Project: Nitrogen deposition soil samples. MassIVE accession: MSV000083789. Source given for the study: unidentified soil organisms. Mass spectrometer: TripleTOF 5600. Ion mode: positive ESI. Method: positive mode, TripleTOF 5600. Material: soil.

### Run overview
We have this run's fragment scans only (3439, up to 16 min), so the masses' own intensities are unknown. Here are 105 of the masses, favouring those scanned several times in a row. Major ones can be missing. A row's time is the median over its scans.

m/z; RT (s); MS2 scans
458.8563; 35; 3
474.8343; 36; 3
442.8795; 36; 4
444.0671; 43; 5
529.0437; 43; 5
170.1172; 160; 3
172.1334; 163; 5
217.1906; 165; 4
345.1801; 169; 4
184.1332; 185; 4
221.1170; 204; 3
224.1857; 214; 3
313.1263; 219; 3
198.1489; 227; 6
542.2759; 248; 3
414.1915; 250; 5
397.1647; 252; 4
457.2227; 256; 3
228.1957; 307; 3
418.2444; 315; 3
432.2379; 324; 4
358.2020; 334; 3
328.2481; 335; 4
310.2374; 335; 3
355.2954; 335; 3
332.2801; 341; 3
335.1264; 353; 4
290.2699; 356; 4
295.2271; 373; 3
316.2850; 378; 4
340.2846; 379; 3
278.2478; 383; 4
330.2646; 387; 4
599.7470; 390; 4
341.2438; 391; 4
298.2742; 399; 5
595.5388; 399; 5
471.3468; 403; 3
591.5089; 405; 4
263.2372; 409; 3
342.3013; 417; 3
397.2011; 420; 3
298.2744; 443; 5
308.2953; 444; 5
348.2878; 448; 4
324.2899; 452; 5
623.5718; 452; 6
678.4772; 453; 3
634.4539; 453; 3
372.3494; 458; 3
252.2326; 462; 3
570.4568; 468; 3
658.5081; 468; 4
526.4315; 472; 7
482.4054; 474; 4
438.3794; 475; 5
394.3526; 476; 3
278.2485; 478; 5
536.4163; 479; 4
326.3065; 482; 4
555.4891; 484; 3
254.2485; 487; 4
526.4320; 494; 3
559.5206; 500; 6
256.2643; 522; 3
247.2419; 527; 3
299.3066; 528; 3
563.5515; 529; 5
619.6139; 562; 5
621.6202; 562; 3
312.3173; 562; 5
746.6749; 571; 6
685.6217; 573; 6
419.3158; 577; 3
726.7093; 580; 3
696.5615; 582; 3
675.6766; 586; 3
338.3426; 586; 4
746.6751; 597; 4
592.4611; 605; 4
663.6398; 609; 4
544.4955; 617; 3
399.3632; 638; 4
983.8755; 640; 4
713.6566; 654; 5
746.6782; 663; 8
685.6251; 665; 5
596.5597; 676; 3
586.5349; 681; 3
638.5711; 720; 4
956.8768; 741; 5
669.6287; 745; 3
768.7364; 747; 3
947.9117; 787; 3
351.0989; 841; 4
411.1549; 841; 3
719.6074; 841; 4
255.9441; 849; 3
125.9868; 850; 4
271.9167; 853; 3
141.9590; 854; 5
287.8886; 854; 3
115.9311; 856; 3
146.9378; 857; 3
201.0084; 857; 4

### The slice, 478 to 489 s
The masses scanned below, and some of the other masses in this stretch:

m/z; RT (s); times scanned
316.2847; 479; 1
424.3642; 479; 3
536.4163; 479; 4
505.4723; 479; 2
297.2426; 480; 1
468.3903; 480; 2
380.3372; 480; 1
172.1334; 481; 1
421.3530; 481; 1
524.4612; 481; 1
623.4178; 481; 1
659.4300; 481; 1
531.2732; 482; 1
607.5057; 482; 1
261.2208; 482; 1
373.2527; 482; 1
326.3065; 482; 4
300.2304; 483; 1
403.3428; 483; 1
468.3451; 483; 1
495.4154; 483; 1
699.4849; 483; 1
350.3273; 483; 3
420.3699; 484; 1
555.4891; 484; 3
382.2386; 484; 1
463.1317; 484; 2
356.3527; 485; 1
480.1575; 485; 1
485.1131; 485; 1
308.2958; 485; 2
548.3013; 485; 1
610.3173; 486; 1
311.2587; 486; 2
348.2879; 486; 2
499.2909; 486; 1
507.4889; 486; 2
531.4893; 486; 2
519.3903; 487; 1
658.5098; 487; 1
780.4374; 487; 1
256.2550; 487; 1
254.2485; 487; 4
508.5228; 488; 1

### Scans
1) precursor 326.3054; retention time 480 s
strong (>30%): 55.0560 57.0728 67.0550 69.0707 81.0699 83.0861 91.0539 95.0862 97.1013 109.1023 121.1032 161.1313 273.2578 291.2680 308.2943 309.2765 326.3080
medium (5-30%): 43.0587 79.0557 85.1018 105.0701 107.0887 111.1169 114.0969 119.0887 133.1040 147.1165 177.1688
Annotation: Ion formula C20H40NO2+; adduct and structure open. (p = 1.00).
Peaks:
  326.3080: precursor
  308.2943: C20H38NO+ (loss of H2O)
  291.2680: C20H35O+ (loss of H2O + NH3)
  273.2578: C20H33+ (loss of 2 H2O + NH3)
  161.1313: C12H17+
  147.1165: C11H15+
  111.1169: C8H15+
  109.1023: C8H13+
  105.0701: C8H9+
  97.1013: C7H13+
  95.0862: C7H11+
  91.0539: C7H7+
  85.1018: C6H13+
  83.0861: C6H11+
  81.0699: C6H9+
  79.0557: C6H7+
  69.0707: C5H9+
  67.0550: C5H7+

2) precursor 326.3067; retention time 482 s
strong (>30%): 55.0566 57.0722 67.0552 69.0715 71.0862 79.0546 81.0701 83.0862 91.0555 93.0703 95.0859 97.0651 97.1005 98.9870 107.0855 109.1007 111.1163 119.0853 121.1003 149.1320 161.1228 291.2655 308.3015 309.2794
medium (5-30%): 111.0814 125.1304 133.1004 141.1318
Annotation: Ion formula C20H40NO2+; adduct and structure open. (p = 1.00).
Peaks:
  309.2794: C20H37O2+ (loss of NH3)
  149.1320: C11H17+
  133.1004: C10H13+
  121.1003: C9H13+
  119.0853: C9H11+
  111.1163: C8H15+
  111.0814: C7H11O+
  109.1007: C8H13+
  107.0855: C8H11+
  97.1005: C7H13+
  97.0651: C6H9O+
  95.0859: C7H11+
  93.0703: C7H9+
  91.0555: C7H7+
  83.0862: C6H11+
  81.0701: C6H9+
  79.0546: C6H7+
  71.0862: C5H11+
  69.0715: C5H9+
  67.0552: C5H7+

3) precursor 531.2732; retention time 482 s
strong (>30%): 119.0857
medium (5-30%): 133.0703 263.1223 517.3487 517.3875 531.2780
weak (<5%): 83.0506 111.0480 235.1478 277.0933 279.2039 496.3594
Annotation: Ion formula probably C33H39O6+. Another ion of the same compound would help confirm this. (p = 0.84).
Peaks:
  531.2780: precursor
  119.0857: C9H11+

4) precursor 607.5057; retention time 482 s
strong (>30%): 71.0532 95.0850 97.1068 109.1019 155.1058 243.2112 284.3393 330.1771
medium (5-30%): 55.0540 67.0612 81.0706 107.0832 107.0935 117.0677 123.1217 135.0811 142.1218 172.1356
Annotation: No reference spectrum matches. Formula: undetermined. Low-mass fragments fit 109.1019 C8H13+, 81.0706 C6H9+, 55.0540 C4H7+.

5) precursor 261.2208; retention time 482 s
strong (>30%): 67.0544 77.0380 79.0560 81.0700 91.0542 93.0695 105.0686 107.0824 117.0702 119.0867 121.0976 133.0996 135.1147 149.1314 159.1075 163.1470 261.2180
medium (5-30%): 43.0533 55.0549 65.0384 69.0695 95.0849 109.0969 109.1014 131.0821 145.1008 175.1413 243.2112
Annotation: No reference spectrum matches. Candidate ion formulas, none certain: C18H29O+ 0.90. Assuming C18H29O+: fragments: 243.2112 C18H27+, 163.1470 C12H19+, 149.1314 C11H17+, 145.1008 C11H13+, 119.0867 C9H11+, 117.0702 C9H9+, 109.1014 C8H13+, 105.0686 C8H9+, 95.0849 C7H11+, 93.0695 C7H9+, 91.0542 C7H7+, 81.0700 C6H9+, 79.0560 C6H7+, 77.0380 C6H5+, 69.0695 C5H9+, 67.0544 C5H7+, 65.0384 C5H5+, 55.0549 C4H7+, 43.0533 C3H7+. Mass differences fit H2O to 243.2112.

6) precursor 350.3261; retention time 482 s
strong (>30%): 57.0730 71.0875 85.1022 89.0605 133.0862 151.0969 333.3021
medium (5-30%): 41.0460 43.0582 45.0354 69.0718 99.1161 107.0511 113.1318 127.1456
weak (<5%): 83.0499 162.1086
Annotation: Ion formula C19H44NO4+; adduct and structure open. (p = 1.00). Likely class: Organooxygen compounds.
Peaks:
  333.3021: C19H41O4+ (loss of NH3)
  151.0969: C6H15O4+ (loss of C13H29N)
  113.1318: C8H17+
  99.1161: C7H15+
  85.1022: C6H13+

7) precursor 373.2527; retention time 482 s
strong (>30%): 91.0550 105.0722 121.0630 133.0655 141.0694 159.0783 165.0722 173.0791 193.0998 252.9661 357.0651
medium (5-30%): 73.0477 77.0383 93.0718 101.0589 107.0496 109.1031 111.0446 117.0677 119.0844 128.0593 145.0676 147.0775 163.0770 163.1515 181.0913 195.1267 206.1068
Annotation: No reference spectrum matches. Formula: undetermined. Low-mass fragments fit 91.0550 C7H7+.

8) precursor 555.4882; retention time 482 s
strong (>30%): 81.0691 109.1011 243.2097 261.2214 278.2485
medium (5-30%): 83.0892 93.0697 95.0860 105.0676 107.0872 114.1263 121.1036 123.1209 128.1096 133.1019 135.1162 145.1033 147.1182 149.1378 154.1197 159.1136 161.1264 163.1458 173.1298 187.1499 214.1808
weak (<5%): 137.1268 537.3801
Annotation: Ion formula probably C36H63N2O2+. (p = 0.79).
Peaks:
  278.2485: C18H32NO+
  261.2214: C18H29O+
  214.1808: C12H24NO2+
  187.1499: C14H19+
  173.1298: C8H17N2O2+
  163.1458: C7H19N2O2+
  159.1136: C7H15N2O2+
  147.1182: C11H15+
  135.1162: C10H15+
  133.1019: C10H13+
  109.1011: C8H13+
  107.0872: C8H11+
  105.0676: C3H9N2O2+
  95.0860: C7H11+
  93.0697: C7H9+
  81.0691: C6H9+

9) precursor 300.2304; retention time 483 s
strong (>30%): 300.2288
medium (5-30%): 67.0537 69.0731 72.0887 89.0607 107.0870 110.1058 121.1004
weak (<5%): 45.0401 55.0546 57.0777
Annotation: Ion formula C18H31NNaO+; adduct and structure open. Another ion of the same compound would help confirm this.

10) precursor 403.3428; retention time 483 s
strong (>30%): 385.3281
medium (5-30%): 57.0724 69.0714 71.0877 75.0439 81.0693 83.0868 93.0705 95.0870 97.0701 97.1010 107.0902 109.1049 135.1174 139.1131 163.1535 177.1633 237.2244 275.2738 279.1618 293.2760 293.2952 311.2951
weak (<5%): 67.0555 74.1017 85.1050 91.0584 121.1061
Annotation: Ion formula probably C23H47O5+. (p = 0.60).
Peaks:
  311.2951: C20H39O2+ (loss of C3H8O3)
  275.2738: C20H35+
  177.1633: C13H21+
  139.1131: C9H15O+
  135.1174: C10H15+
  97.1010: C7H13+
  95.0870: C7H11+
  93.0705: C7H9+
  83.0868: C6H11+
  81.0693: C6H9+
  75.0439: C3H7O2+
  69.0714: C5H9+
  67.0555: C5H7+
Possible structures for C23H46O5 [M+H]+ (probability):
  18% [3-hydroxy-2,2-bis(hydroxymethyl)propyl] octadecanoate, CCCCCCCCCCCCCCCCCC(=O)OCC(CO)(CO)CO
  4% 1,3-dihydroxy-2,2-bis(hydroxymethyl)henicosan-4-one, CCCCCCCCCCCCCCCCCC(=O)C(O)C(CO)(CO)CO
  78% not listed

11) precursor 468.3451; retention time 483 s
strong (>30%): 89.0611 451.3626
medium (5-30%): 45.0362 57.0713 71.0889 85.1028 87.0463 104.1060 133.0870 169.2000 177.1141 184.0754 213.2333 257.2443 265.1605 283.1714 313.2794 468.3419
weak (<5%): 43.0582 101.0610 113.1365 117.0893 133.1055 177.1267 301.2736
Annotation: Ion formula probably C23H51NO6P+. This scan alone may not settle the call.

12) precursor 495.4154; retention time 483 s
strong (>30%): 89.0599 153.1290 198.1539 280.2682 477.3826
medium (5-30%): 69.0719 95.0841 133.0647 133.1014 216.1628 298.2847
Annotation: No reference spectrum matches. Formula: undetermined. Low-mass fragments fit 153.1290 C10H17O+, 89.0599 C4H9O2+.

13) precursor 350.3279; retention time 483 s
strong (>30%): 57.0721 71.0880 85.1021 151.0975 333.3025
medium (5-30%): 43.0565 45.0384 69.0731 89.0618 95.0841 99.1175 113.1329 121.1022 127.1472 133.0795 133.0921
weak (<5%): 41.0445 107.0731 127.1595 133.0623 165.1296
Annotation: [M+NH4]+ of C19H40O4; a weak lead is 2-[2-(2-tridecoxyethoxy)ethoxy]ethanol, CCCCCCCCCCCCCOCCOCCOCCO or something close to it. (p = 0.53). Likely class: Organooxygen compounds. This scan alone may not settle the call.
Peaks:
  333.3025: C19H41O4+ (loss of NH3)
  151.0975: C6H15O4+ (loss of C13H29N)
  127.1472: C9H19+
  121.1022: C9H13+
  113.1329: C8H17+
  99.1175: C7H15+
  85.1021: C6H13+

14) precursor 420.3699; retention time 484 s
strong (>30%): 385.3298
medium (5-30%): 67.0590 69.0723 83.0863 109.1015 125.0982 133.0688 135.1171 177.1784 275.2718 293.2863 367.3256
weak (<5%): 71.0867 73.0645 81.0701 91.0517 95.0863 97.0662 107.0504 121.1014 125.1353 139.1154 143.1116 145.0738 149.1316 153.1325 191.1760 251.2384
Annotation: Tentatively the lipid MG 20:0;O (C23H46O5, [M+NH4]+). (p = 0.76).
Peaks:
  385.3298: C23H45O4+ (loss of H2O + NH3)
  293.2863: C20H37O+
  275.2718: C20H35+
  135.1171: C10H15+
  121.1014: C9H13+
  109.1015: C8H13+
  107.0504: C7H7O+
  83.0863: C6H11+

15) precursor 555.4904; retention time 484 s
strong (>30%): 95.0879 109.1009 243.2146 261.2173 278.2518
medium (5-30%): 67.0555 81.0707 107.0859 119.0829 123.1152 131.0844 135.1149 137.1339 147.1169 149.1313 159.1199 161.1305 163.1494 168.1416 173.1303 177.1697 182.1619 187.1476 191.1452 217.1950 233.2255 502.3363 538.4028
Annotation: Ion formula probably C36H63N2O2+. This scan alone may not settle the call. Some main peaks are unassigned, so the spectrum may be mixed.

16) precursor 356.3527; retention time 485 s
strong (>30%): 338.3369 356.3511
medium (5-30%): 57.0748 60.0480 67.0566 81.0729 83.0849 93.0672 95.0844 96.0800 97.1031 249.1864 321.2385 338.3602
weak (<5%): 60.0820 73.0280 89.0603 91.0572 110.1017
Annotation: Ion formula C22H46NO2+; adduct and structure open.

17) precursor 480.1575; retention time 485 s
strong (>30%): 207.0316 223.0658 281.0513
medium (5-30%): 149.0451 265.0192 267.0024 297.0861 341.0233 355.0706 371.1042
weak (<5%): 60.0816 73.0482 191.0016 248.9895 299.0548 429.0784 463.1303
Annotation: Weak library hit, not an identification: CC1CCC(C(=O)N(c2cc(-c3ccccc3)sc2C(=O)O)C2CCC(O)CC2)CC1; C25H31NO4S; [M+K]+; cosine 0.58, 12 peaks. Formula: undetermined.

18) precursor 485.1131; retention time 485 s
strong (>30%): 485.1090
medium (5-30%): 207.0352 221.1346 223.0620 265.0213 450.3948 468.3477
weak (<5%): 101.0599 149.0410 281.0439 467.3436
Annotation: Likely siloxane background ion. This scan alone may not settle the call. (p = 0.93)

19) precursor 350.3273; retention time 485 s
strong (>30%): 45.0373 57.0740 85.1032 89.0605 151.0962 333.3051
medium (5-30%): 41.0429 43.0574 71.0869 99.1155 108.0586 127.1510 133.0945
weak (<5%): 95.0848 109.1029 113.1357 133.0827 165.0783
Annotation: Ion formula C19H44NO4+; adduct and structure open. This scan alone may not settle the call.

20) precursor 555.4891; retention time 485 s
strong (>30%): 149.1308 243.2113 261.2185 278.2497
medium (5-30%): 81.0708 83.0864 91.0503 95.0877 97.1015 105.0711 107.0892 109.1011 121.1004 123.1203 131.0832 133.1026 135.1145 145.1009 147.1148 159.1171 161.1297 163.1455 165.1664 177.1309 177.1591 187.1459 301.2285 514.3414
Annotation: Ion formula probably C36H63N2O2+. (p = 0.79).
Peaks:
  301.2285: C19H29N2O+
  278.2497: C18H32NO+
  243.2113: C18H27+
  187.1459: C9H19N2O2+
  177.1591: C8H21N2O2+
  163.1455: C7H19N2O2+
  161.1297: C7H17N2O2+
  159.1171: C12H15+
  145.1009: C11H13+
  135.1145: C5H15N2O2+
  133.1026: C10H13+
  131.0832: C5H11N2O2+
  121.1004: C9H13+
  109.1011: C8H13+
  105.0711: C8H9+
  97.1015: C7H13+
  91.0503: C2H7N2O2+
  83.0864: C6H11+
  81.0708: C6H9+

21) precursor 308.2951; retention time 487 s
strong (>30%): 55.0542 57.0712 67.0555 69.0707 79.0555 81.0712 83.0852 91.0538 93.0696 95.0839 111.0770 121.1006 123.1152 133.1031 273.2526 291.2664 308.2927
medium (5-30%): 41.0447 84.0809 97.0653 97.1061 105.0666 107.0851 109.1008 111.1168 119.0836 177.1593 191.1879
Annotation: Likely formula C20H37NO ([M+H]+, ion C20H38NO+). (p = 0.73).
Peaks:
  308.2927: precursor
  291.2664: C20H35O+ (loss of NH3)
  133.1031: C10H13+
  121.1006: C9H13+ (loss of C11H25NO)
  111.1168: C8H15+ (loss of C12H23NO)
  109.1008: C8H13+ (loss of C12H25NO)
  107.0851: C8H11+
  97.0653: C6H9O+
  93.0696: C7H9+
  91.0538: C7H7+
  84.0809: C5H10N+
  83.0852: C6H11+
  81.0712: C6H9+
  79.0555: C6H7+
  69.0707: C5H9+
  67.0555: C5H7+
  57.0712: C4H9+
  55.0542: C4H7+

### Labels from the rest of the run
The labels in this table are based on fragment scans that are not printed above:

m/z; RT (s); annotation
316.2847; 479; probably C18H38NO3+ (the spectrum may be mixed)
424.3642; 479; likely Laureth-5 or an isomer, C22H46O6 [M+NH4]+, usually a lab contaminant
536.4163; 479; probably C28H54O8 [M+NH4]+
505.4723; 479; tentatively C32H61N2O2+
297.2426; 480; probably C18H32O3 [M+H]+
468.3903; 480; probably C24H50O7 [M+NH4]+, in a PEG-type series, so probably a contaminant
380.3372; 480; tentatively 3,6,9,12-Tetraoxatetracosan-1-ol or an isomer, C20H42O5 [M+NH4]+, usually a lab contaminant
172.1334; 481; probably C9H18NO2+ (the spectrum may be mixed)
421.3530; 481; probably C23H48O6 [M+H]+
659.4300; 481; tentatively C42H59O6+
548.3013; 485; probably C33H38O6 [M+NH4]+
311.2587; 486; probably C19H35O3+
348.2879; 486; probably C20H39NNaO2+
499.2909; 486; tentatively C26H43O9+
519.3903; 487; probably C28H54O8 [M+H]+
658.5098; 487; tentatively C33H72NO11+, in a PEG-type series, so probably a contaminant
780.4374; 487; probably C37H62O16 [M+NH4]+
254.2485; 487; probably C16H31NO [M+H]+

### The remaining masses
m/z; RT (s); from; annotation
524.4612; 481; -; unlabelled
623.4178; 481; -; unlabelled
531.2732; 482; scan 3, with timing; probably [M+H]+ of the molecule that gives 548.3013 (C33H38O6)
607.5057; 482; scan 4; unlabelled
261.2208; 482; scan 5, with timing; probably [M+H-2H2O]+ of the molecule that gives 297.2426 (C18H32O3)
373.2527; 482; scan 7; unlabelled
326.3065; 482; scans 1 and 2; C20H40NO2+
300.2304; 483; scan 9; probably C18H31NNaO+
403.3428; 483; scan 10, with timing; probably [M+H]+ of the molecule that gives 420.3699 (tentatively MG 20:0;O)
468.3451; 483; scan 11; tentatively C23H51NO6P+
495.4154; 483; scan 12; unlabelled
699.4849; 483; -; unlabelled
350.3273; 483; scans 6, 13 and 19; tentatively 2-[2-(2-tridecoxyethoxy)ethoxy]ethanol or an isomer, C19H40O4 [M+NH4]+, usually a lab contaminant
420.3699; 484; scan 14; tentatively MG 20:0;O, C23H46O5 [M+NH4]+
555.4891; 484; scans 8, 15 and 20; tentatively C36H63N2O2+
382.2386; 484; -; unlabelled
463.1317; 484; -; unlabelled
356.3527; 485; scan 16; probably C22H46NO2+
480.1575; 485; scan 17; unlabelled
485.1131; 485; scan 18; probably a siloxane background ion
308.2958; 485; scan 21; probably C20H37NO [M+H]+
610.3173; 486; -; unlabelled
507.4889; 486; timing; probably [2M+H]+ of the molecule that gives 254.2485 (C16H31NO)
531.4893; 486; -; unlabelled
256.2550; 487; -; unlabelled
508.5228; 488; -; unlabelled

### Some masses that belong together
- At 480 s, 2 masses probably come from one molecule, C18H32O3: 297.2426 [M+H]+ and 261.2208 [M+H-2H2O]+.
- At 484 s, 2 masses probably come from one molecule, tentatively MG 20:0;O (C23H46O5): 420.3699 [M+NH4]+ and 403.3428 [M+H]+.
- At 485 s, 2 masses probably come from one molecule, C33H38O6: 548.3013 [M+NH4]+ and 531.2732 [M+H]+.
- At 487 s, 2 masses probably come from one molecule, C16H31NO: 254.2485 [M+H]+ and 507.4889 [2M+H]+.